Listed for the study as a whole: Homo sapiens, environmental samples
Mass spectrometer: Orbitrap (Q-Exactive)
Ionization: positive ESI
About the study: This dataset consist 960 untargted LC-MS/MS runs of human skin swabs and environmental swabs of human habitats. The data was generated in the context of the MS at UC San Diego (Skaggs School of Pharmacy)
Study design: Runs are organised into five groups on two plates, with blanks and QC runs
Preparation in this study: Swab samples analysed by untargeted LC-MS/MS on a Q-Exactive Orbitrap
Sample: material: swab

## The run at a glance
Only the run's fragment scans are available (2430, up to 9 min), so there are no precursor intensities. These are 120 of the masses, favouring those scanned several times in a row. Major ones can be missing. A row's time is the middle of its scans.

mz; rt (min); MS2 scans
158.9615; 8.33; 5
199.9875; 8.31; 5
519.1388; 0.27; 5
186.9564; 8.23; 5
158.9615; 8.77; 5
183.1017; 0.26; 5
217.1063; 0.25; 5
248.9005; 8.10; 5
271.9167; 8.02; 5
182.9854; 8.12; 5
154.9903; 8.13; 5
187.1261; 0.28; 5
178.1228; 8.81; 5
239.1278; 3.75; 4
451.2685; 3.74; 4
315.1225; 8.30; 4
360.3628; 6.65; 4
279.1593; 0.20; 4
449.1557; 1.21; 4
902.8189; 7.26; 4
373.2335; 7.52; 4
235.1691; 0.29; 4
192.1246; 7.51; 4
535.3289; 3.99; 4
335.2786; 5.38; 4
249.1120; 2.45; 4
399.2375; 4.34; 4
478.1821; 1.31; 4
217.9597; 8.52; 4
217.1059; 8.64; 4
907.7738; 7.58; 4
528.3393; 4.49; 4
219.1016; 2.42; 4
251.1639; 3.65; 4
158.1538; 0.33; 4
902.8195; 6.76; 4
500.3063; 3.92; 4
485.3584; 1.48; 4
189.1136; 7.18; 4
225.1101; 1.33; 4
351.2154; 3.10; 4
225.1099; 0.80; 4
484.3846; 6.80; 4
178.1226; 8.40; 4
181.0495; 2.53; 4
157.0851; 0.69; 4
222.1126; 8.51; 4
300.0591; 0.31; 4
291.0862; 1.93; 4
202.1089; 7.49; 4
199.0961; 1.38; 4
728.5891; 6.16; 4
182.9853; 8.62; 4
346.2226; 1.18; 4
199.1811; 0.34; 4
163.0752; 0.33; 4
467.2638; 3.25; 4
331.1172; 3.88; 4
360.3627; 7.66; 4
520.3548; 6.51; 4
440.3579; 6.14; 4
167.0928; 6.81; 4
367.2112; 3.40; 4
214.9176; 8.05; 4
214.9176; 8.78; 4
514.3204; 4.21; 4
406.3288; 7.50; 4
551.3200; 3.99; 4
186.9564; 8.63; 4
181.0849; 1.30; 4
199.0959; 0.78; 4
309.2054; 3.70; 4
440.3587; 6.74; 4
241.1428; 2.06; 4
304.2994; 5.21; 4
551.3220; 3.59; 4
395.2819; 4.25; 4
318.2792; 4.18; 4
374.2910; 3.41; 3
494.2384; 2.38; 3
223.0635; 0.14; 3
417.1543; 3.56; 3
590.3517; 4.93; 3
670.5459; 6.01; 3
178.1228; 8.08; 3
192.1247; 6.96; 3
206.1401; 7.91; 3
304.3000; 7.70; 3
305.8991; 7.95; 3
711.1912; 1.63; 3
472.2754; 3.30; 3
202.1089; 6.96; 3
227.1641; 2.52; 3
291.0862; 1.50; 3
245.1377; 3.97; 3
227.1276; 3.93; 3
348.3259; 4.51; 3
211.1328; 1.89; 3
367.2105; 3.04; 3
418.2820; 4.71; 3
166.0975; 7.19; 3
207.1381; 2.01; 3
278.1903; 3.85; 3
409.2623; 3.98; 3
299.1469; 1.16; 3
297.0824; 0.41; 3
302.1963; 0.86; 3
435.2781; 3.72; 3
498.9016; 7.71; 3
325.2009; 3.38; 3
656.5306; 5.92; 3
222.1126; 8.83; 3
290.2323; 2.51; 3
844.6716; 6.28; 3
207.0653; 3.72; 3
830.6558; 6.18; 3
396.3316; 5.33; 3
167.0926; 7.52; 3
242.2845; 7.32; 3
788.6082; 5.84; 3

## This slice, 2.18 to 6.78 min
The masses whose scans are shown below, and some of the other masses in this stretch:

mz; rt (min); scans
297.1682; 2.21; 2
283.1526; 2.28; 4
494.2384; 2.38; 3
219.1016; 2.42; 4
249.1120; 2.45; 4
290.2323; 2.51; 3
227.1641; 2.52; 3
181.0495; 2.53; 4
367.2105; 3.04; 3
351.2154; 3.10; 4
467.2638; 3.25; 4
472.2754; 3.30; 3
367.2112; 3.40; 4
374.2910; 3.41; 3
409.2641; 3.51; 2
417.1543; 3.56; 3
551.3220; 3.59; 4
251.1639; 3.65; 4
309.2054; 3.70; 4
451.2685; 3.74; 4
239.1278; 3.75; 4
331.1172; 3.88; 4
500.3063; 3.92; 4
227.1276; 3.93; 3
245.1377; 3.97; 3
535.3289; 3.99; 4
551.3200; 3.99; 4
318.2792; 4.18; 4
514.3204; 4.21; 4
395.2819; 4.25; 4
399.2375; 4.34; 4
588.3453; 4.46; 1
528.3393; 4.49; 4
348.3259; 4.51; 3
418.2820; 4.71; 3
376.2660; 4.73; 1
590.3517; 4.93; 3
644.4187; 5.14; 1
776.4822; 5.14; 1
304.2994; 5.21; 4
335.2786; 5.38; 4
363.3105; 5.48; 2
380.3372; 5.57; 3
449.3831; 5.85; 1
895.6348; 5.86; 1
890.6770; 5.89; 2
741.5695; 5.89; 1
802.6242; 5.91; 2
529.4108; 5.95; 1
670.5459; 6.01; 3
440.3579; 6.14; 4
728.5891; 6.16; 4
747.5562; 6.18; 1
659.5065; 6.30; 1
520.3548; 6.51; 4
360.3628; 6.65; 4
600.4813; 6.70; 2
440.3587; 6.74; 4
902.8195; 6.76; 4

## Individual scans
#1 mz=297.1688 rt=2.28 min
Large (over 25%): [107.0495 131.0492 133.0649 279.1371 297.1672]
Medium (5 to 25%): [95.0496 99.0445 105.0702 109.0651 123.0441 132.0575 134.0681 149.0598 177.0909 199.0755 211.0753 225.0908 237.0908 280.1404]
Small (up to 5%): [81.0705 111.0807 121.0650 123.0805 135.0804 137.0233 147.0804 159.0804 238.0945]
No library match. No formula scored well. By mass alone: 135.0804 C9H11O+, 123.0441 C7H7O2+, 121.0650 C8H9O+, 111.0807 C7H11O+, 109.0651 C7H9O+, 107.0495 C7H7O+, 105.0702 C8H9+, 99.0445 C5H7O2+, 95.0496 C6H7O+, 81.0705 C6H9+.

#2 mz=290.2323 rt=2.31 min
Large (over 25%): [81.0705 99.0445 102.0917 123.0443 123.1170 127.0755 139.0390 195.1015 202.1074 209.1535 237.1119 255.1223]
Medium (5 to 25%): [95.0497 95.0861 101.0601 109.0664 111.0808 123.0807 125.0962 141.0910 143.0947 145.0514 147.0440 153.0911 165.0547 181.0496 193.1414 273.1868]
Best ion formula, uncertain: C15H32NO4+. A better scan would help confirm this.

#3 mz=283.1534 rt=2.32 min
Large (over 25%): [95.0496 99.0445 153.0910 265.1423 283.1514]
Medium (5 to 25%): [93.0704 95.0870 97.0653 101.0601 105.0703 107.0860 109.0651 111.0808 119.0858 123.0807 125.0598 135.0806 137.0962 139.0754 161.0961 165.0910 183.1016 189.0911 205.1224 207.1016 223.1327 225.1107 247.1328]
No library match. No formula scored well. Neutral losses: H2O to 265.1423, 2 H2O to 247.1328, C2H4O2 to 223.1327, C6H10O4 to 137.0962. By mass alone: 137.0962 C9H13O+, 135.0806 C9H11O+, 125.0598 C7H9O2+, 119.0858 C9H11+, 111.0808 C7H11O+, 109.0651 C7H9O+, 107.0860 C8H11+, 105.0703 C8H9+, 101.0601 C5H9O2+, 99.0445 C5H7O2+, 97.0653 C6H9O+, 95.0496 C6H7O+, 93.0704 C7H9+.

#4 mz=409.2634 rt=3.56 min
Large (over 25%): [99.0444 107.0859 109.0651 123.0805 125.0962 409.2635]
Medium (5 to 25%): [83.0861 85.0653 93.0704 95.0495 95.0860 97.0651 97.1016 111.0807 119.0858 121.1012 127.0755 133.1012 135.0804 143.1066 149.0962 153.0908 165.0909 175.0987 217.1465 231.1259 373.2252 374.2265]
Best ion formula, uncertain: C19H38NO8+. The selected precursor is its M+1 isotope peak.

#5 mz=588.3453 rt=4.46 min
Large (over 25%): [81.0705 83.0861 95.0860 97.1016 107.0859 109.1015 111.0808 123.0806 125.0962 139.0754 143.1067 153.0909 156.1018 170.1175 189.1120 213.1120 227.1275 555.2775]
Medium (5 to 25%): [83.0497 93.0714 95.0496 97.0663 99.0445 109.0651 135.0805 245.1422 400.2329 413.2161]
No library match. No formula scored well. By mass alone: 170.1175 C9H16NO2+, 156.1018 C8H14NO2+, 143.1067 C8H15O2+, 135.0805 C9H11O+, 125.0962 C8H13O+, 111.0808 C7H11O+, 109.1015 C8H13+, 109.0651 C7H9O+, 107.0859 C8H11+, 99.0445 C5H7O2+, 97.1016 C7H13+, 95.0860 C7H11+, 95.0496 C6H7O+, 83.0861 C6H11+, 83.0497 C5H7O+, 81.0705 C6H9+.

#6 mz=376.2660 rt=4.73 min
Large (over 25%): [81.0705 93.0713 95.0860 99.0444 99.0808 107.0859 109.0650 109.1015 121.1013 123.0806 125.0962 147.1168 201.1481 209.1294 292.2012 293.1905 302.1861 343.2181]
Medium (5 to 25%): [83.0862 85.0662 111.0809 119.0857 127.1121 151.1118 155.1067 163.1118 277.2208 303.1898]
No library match. No formula scored well. By mass alone: 163.1118 C11H15O+, 155.1067 C9H15O2+, 151.1118 C10H15O+, 147.1168 C11H15+, 127.1121 C8H15O+, 125.0962 C8H13O+, 121.1013 C9H13+, 119.0857 C9H11+, 111.0809 C7H11O+, 109.1015 C8H13+, 109.0650 C7H9O+, 107.0859 C8H11+, 99.0808 C6H11O+, 99.0444 C5H7O2+, 95.0860 C7H11+, 83.0862 C6H11+, 81.0705 C6H9+.

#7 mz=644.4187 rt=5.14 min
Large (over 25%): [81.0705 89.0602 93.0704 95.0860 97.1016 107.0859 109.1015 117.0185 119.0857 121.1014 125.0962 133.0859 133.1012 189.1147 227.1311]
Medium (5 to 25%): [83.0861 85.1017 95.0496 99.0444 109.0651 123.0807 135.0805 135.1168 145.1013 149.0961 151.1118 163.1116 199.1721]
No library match. No formula scored well. By mass alone: 163.1116 C11H15O+, 151.1118 C10H15O+, 149.0961 C10H13O+, 145.1013 C11H13+, 135.1168 C10H15+, 135.0805 C9H11O+, 133.1012 C10H13+, 133.0859 C6H13O3+, 125.0962 C8H13O+, 121.1014 C9H13+, 119.0857 C9H11+, 117.0185 C4H5O4+, 109.1015 C8H13+, 109.0651 C7H9O+, 107.0859 C8H11+, 99.0444 C5H7O2+, 97.1016 C7H13+, 95.0860 C7H11+, 95.0496 C6H7O+, 93.0704 C7H9+, 89.0602 C4H9O2+, 85.1017 C6H13+, 83.0861 C6H11+, 81.0705 C6H9+. Possible markers: 133.0859 (polyethylene glycol unit), 89.0602 (polyethylene glycol unit).

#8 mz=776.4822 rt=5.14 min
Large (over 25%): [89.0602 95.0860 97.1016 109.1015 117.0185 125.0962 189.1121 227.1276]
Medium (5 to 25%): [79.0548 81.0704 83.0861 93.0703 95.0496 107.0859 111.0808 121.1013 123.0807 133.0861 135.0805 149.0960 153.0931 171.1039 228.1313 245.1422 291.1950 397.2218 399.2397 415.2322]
Likely formula C39H66O14 ([M+NH4]+, ion C39H70NO14+).
Peak formulas, by exact mass:
  79.0548 = C6H7+
  81.0704 = C6H9+
  83.0861 = C6H11+
  89.0602 = C4H9O2+
  93.0703 = C7H9+
  95.0496 = C6H7O+
  95.0860 = C7H11+
  97.1016 = C7H13+
  107.0859 = C8H11+
  109.1015 = C8H13+
  111.0808 = C7H11O+
  117.0185 = C4H5O4+
  121.1013 = C9H13+
  125.0962 = C8H13O+
  133.0861 = C6H13O3+
  135.0805 = C9H11O+
  149.0960 = C10H13O+
  171.1039 = C12H13N+•
  189.1121 = C9H17O4+
  227.1276 = C12H19O4+
  291.1950 = C18H27O3+
  397.2218 = C21H33O7+
  399.2397 = C24H33NO4+•
  415.2322 = C21H35O8+

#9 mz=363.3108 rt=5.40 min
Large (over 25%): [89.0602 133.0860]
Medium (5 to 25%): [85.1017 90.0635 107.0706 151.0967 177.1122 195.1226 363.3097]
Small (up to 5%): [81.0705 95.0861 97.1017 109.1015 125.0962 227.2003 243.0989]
Ion formula C20H43O5+; adduct and structure open.
Peak formulas, by exact mass:
  85.1017 = C6H13+
  95.0861 = C7H11+
  107.0706 = C4H11O3+
  109.1015 = C8H13+
  151.0967 = C6H15O4+
  195.1226 = C8H19O5+
  363.3097 = precursor

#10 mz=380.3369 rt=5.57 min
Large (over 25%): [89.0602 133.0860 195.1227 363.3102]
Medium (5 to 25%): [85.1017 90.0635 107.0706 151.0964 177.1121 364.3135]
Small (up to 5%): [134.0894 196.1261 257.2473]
[M+NH4]+ of C20H42O5; probably 3,6,9,12-Tetraoxatetracosan-1-ol, CCCCCCCCCCCCOCCOCCOCCOCCO or a near isomer.
Peak formulas, by exact mass:
  85.1017 = C6H13+
  107.0706 = C4H11O3+
  151.0964 = C6H15O4+
  195.1227 = C8H19O5+
  363.3102 = C20H43O5+ loss of NH3

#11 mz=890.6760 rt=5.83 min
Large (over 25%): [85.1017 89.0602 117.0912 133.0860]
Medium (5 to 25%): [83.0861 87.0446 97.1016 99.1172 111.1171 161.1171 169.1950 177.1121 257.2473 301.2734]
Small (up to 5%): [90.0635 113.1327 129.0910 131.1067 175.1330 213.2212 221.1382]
Tentatively CCCCCCCCCCCCCCCCCOCCOCCOCCOCCOCCOCCOCCOCCOCCOCCOCCOCCOCCOCCO or a related isomer (C45H92O15, [M+NH4]+).
Peak formulas, by exact mass:
  83.0861 = C6H11+
  85.1017 = C6H13+
  87.0446 = C4H7O2+
  89.0602 = C4H9O2+
  97.1016 = C7H13+
  99.1172 = C7H15+
  111.1171 = C8H15+
  113.1327 = C8H17+
  117.0912 = C6H13O2+
  129.0910 = C7H13O2+
  131.1067 = C7H15O2+
  133.0860 = C6H13O3+
  161.1171 = C8H17O3+
  169.1950 = C12H25+
  177.1121 = C8H17O4+
  213.2212 = C14H29O+
  257.2473 = C16H33O2+
  301.2734 = C18H37O3+

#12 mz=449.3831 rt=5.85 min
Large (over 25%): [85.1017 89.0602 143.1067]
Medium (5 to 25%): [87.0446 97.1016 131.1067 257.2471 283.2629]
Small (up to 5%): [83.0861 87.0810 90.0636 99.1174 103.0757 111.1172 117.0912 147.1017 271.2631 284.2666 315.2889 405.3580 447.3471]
Likely formula C25H52O6 ([M+H]+, ion C25H53O6+).
Peak formulas, by exact mass:
  83.0861 = C6H11+
  85.1017 = C6H13+
  87.0446 = C4H7O2+
  87.0810 = C5H11O+
  97.1016 = C7H13+
  111.1172 = C8H15+
  117.0912 = C6H13O2+
  131.1067 = C7H15O2+
  143.1067 = C8H15O2+
  147.1017 = C7H15O3+
  257.2471 = C16H33O2+
  271.2631 = C17H35O2+

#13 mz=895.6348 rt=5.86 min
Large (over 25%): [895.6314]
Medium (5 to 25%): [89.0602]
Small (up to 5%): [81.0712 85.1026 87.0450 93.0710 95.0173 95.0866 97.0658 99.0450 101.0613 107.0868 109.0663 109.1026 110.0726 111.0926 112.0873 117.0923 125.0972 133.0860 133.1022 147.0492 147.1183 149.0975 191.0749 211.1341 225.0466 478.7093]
Appears at about the same time as scan 11, and together they fit one molecule, C45H92O15, as [M+NH4]+ there and [M+Na]+ here. That would make the ion C45H92NaO15+.

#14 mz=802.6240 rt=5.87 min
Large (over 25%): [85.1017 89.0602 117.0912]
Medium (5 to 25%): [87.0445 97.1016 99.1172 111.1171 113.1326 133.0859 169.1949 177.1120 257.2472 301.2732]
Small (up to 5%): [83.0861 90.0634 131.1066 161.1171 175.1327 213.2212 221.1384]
Tentatively CCCCCCCCCCCCCCCCCOCCOCCOCCOCCOCCOCCOCCOCCOCCOCCOCCOCCO or a related isomer (C41H84O13, [M+NH4]+). Class: Organooxygen compounds.
Peak formulas, by exact mass:
  83.0861 = C6H11+
  85.1017 = C6H13+
  87.0445 = C4H7O2+
  89.0602 = C4H9O2+
  97.1016 = C7H13+
  99.1172 = C7H15+
  111.1171 = C8H15+
  113.1326 = C8H17+
  117.0912 = C6H13O2+
  131.1066 = C7H15O2+
  133.0859 = C6H13O3+
  161.1171 = C8H17O3+
  169.1949 = C12H25+
  175.1327 = C9H19O3+
  177.1120 = C8H17O4+
  213.2212 = C14H29O+
  221.1384 = C10H21O5+
  257.2472 = C16H33O2+
  301.2732 = C18H37O3+

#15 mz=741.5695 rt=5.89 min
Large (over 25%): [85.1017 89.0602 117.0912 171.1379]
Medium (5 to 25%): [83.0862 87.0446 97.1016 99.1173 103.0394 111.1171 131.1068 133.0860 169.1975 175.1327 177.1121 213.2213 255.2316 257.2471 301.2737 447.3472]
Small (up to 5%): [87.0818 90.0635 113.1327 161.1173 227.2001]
Likely formula C39H80O12 ([M+H]+, ion C39H81O12+).
Peak formulas, by exact mass:
  83.0862 = C6H11+
  85.1017 = C6H13+
  87.0446 = C4H7O2+
  89.0602 = C4H9O2+
  97.1016 = C7H13+
  99.1173 = C7H15+
  103.0394 = C4H7O3+
  111.1171 = C8H15+
  117.0912 = C6H13O2+
  131.1068 = C7H15O2+
  133.0860 = C6H13O3+
  171.1379 = C10H19O2+
  175.1327 = C9H19O3+
  177.1121 = C8H17O4+
  213.2213 = C14H29O+
  227.2001 = C14H27O2+
  255.2316 = C16H31O2+
  257.2471 = C16H33O2+
  301.2737 = C18H37O3+
Structure candidates for C39H80O12 [M+H]+, most likely first:
  CCCCCCCCCCCCOCCOCCOCCOCCOCCOCCOCCOCCOCCOCCOCCOCC(C)CC (0.15)
  CCCCCCCCCCCCOCCOCCOCCOCCOCCOCCOCCOCCOCCOCCOCCOCCCCC (0.12)
  CCCCCCCCCCCCOCC(C)OCC(C)OCC(C)OCC(C)OCC(C)OCCOCCOCCOCCOCCOCCO (0.05)
  other (0.68)

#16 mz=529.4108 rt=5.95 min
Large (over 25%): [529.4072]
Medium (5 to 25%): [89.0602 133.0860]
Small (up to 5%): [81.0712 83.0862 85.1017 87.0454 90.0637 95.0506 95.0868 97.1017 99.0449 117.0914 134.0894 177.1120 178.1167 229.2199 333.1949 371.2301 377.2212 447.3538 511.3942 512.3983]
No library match. Ranked ion formulas (unconfirmed): C30H57O7+ 0.47. By mass alone: 133.0860 C6H13O3+, 117.0914 C6H13O2+, 97.1017 C7H13+, 89.0602 C4H9O2+, 85.1017 C6H13+, 83.0862 C6H11+. Possible markers: 133.0860 (polyethylene glycol unit), 89.0602 (polyethylene glycol unit).

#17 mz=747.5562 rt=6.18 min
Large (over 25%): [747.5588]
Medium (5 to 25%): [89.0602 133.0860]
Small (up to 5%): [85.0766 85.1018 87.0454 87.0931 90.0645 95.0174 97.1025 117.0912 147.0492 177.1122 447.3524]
Likely formula C39H80O11 ([M+Na]+, ion C39H80NaO11+). Another ion of the same compound would help confirm this.
Peak formulas, by exact mass:
  85.1018 = C6H13+
  117.0912 = C6H13O2+
  747.5588 = precursor

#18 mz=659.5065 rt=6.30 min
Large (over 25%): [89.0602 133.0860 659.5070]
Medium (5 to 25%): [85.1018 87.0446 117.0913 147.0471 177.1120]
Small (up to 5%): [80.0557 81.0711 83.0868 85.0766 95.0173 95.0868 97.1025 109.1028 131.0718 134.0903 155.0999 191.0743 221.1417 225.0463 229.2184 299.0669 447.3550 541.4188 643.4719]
Tentatively CCCCCCCCCCCCCCCOCC(C)OCC(C)OCC(C)OCC(C)OCCOCCOCCOCCO or a related isomer (C35H72O9, [M+Na]+). Another ion of the same compound would help confirm this.
Peak formulas, by exact mass:
  85.1018 = C6H13+
  87.0446 = C4H7O2+
  117.0913 = C6H13O2+
  659.5070 = precursor

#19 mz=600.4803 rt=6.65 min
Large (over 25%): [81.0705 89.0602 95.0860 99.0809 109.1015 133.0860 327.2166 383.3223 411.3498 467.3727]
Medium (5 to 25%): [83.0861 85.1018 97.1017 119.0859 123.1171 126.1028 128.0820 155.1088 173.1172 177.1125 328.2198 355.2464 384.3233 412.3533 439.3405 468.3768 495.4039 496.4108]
Best ion formula, uncertain: C34H66NO7+.
Peak formulas, by exact mass:
  81.0705 = C6H9+
  83.0861 = C6H11+
  85.1018 = C6H13+
  95.0860 = C7H11+
  97.1017 = C7H13+
  99.0809 = C6H11O+
  109.1015 = C8H13+
  119.0859 = C9H11+
  123.1171 = C9H15+
  173.1172 = C9H17O3+
  327.2166 = C18H31O5+
  439.3405 = C26H47O5+
  467.3727 = C28H51O5+
  495.4039 = C30H55O5+

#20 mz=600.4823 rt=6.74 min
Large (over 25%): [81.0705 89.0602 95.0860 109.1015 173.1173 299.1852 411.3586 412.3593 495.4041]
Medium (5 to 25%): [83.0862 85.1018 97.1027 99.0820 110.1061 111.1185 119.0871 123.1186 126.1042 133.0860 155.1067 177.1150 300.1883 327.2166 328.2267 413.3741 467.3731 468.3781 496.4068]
Best ion formula, uncertain: C34H66NO7+.
Peak formulas, by exact mass:
  81.0705 = C6H9+
  83.0862 = C6H11+
  85.1018 = C6H13+
  95.0860 = C7H11+
  109.1015 = C8H13+
  155.1067 = C9H15O2+
  173.1173 = C9H17O3+
  299.1852 = C16H27O5+
  327.2166 = C18H31O5+
  328.2267 = C21H30NO2+
  467.3731 = C28H51O5+
  495.4041 = C30H55O5+

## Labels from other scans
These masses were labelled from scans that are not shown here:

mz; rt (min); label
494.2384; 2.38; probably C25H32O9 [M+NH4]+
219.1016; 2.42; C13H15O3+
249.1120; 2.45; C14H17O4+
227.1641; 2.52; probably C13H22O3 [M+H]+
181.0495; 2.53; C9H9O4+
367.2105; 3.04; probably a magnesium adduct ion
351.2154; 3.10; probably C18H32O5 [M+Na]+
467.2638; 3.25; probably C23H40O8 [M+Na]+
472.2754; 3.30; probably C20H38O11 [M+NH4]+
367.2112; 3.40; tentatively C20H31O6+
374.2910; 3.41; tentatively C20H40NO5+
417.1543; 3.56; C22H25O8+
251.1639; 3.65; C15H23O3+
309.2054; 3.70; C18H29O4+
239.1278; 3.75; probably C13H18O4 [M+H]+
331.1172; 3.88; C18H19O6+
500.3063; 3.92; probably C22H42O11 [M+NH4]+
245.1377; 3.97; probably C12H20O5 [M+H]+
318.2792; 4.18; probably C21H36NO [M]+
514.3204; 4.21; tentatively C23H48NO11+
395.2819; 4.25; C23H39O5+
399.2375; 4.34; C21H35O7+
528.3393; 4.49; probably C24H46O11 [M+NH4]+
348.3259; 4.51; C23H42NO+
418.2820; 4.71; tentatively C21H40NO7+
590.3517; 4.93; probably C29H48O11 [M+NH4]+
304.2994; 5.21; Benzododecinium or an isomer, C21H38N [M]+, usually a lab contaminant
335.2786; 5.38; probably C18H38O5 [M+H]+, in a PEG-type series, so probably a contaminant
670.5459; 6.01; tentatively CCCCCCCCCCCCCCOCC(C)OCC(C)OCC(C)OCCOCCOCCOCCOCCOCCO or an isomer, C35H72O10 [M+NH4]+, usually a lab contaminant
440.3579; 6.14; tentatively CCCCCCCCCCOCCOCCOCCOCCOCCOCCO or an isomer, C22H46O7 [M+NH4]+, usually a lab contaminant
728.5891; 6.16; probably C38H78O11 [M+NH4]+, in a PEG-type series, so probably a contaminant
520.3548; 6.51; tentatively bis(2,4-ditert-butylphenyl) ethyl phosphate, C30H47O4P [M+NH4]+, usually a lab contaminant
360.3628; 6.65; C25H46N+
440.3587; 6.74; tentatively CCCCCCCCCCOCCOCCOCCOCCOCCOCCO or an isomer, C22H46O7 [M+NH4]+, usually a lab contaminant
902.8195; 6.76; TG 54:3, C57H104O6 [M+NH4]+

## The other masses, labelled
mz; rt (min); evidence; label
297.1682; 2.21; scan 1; no label
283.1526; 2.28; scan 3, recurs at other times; no label (perhaps background, or a peak's tail)
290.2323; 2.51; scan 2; tentatively C15H32NO4+
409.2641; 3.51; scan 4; perhaps an isotope peak of C19H38NO8+
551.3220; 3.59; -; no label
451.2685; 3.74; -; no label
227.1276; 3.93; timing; probably [M+H-H2O]+ of the molecule that gives 245.1377 (C12H20O5)
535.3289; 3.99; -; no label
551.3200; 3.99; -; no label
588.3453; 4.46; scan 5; no label
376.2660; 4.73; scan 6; no label
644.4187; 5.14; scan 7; no label
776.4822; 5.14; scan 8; probably C39H66O14 [M+NH4]+
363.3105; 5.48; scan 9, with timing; probably [M+H]+ of the molecule that gives 380.3372 (likely 3,6,9,12-Tetraoxatetracosan-1-ol or an isomer), usually a lab contaminant
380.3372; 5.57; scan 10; likely 3,6,9,12-Tetraoxatetracosan-1-ol or an isomer, C20H42O5 [M+NH4]+, usually a lab contaminant
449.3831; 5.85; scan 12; probably C25H52O6 [M+H]+
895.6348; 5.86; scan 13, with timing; probably [M+Na]+ of the molecule that gives 890.6770 (C45H92O15), usually a lab contaminant
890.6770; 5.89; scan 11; tentatively CCCCCCCCCCCCCCCCCOCCOCCOCCOCCOCCOCCOCCOCCOCCOCCOCCOCCOCCOCCO or an isomer, C45H92O15 [M+NH4]+, usually a lab contaminant
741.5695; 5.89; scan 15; probably C39H80O12 [M+H]+
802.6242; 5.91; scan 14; tentatively CCCCCCCCCCCCCCCCCOCCOCCOCCOCCOCCOCCOCCOCCOCCOCCOCCOCCO or an isomer, C41H84O13 [M+NH4]+, usually a lab contaminant
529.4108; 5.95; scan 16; no label
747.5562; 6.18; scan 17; probably C39H80O11 [M+Na]+
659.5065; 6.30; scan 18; tentatively CCCCCCCCCCCCCCCOCC(C)OCC(C)OCC(C)OCC(C)OCCOCCOCCOCCO or an isomer, C35H72O9 [M+Na]+, usually a lab contaminant
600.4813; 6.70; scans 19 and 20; tentatively C34H66NO7+

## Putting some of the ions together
- At 3.97 min, 2 masses probably come from one molecule, C12H20O5: 245.1377 [M+H]+ and 227.1276 [M+H-H2O]+.
- At 5.57 min, 2 masses probably come from one molecule, likely 3,6,9,12-Tetraoxatetracosan-1-ol or an isomer (C20H42O5), usually a lab contaminant: 380.3372 [M+NH4]+ and 363.3105 [M+H]+.
- At 5.89 min, 2 masses probably come from one molecule, tentatively CCCCCCCCCCCCCCCCCOCCOCCOCCOCCOCCOCCOCCOCCOCCOCCOCCOCCOCCOCCO or an isomer (C45H92O15), usually a lab contaminant: 890.6770 [M+NH4]+ and 895.6348 [M+Na]+.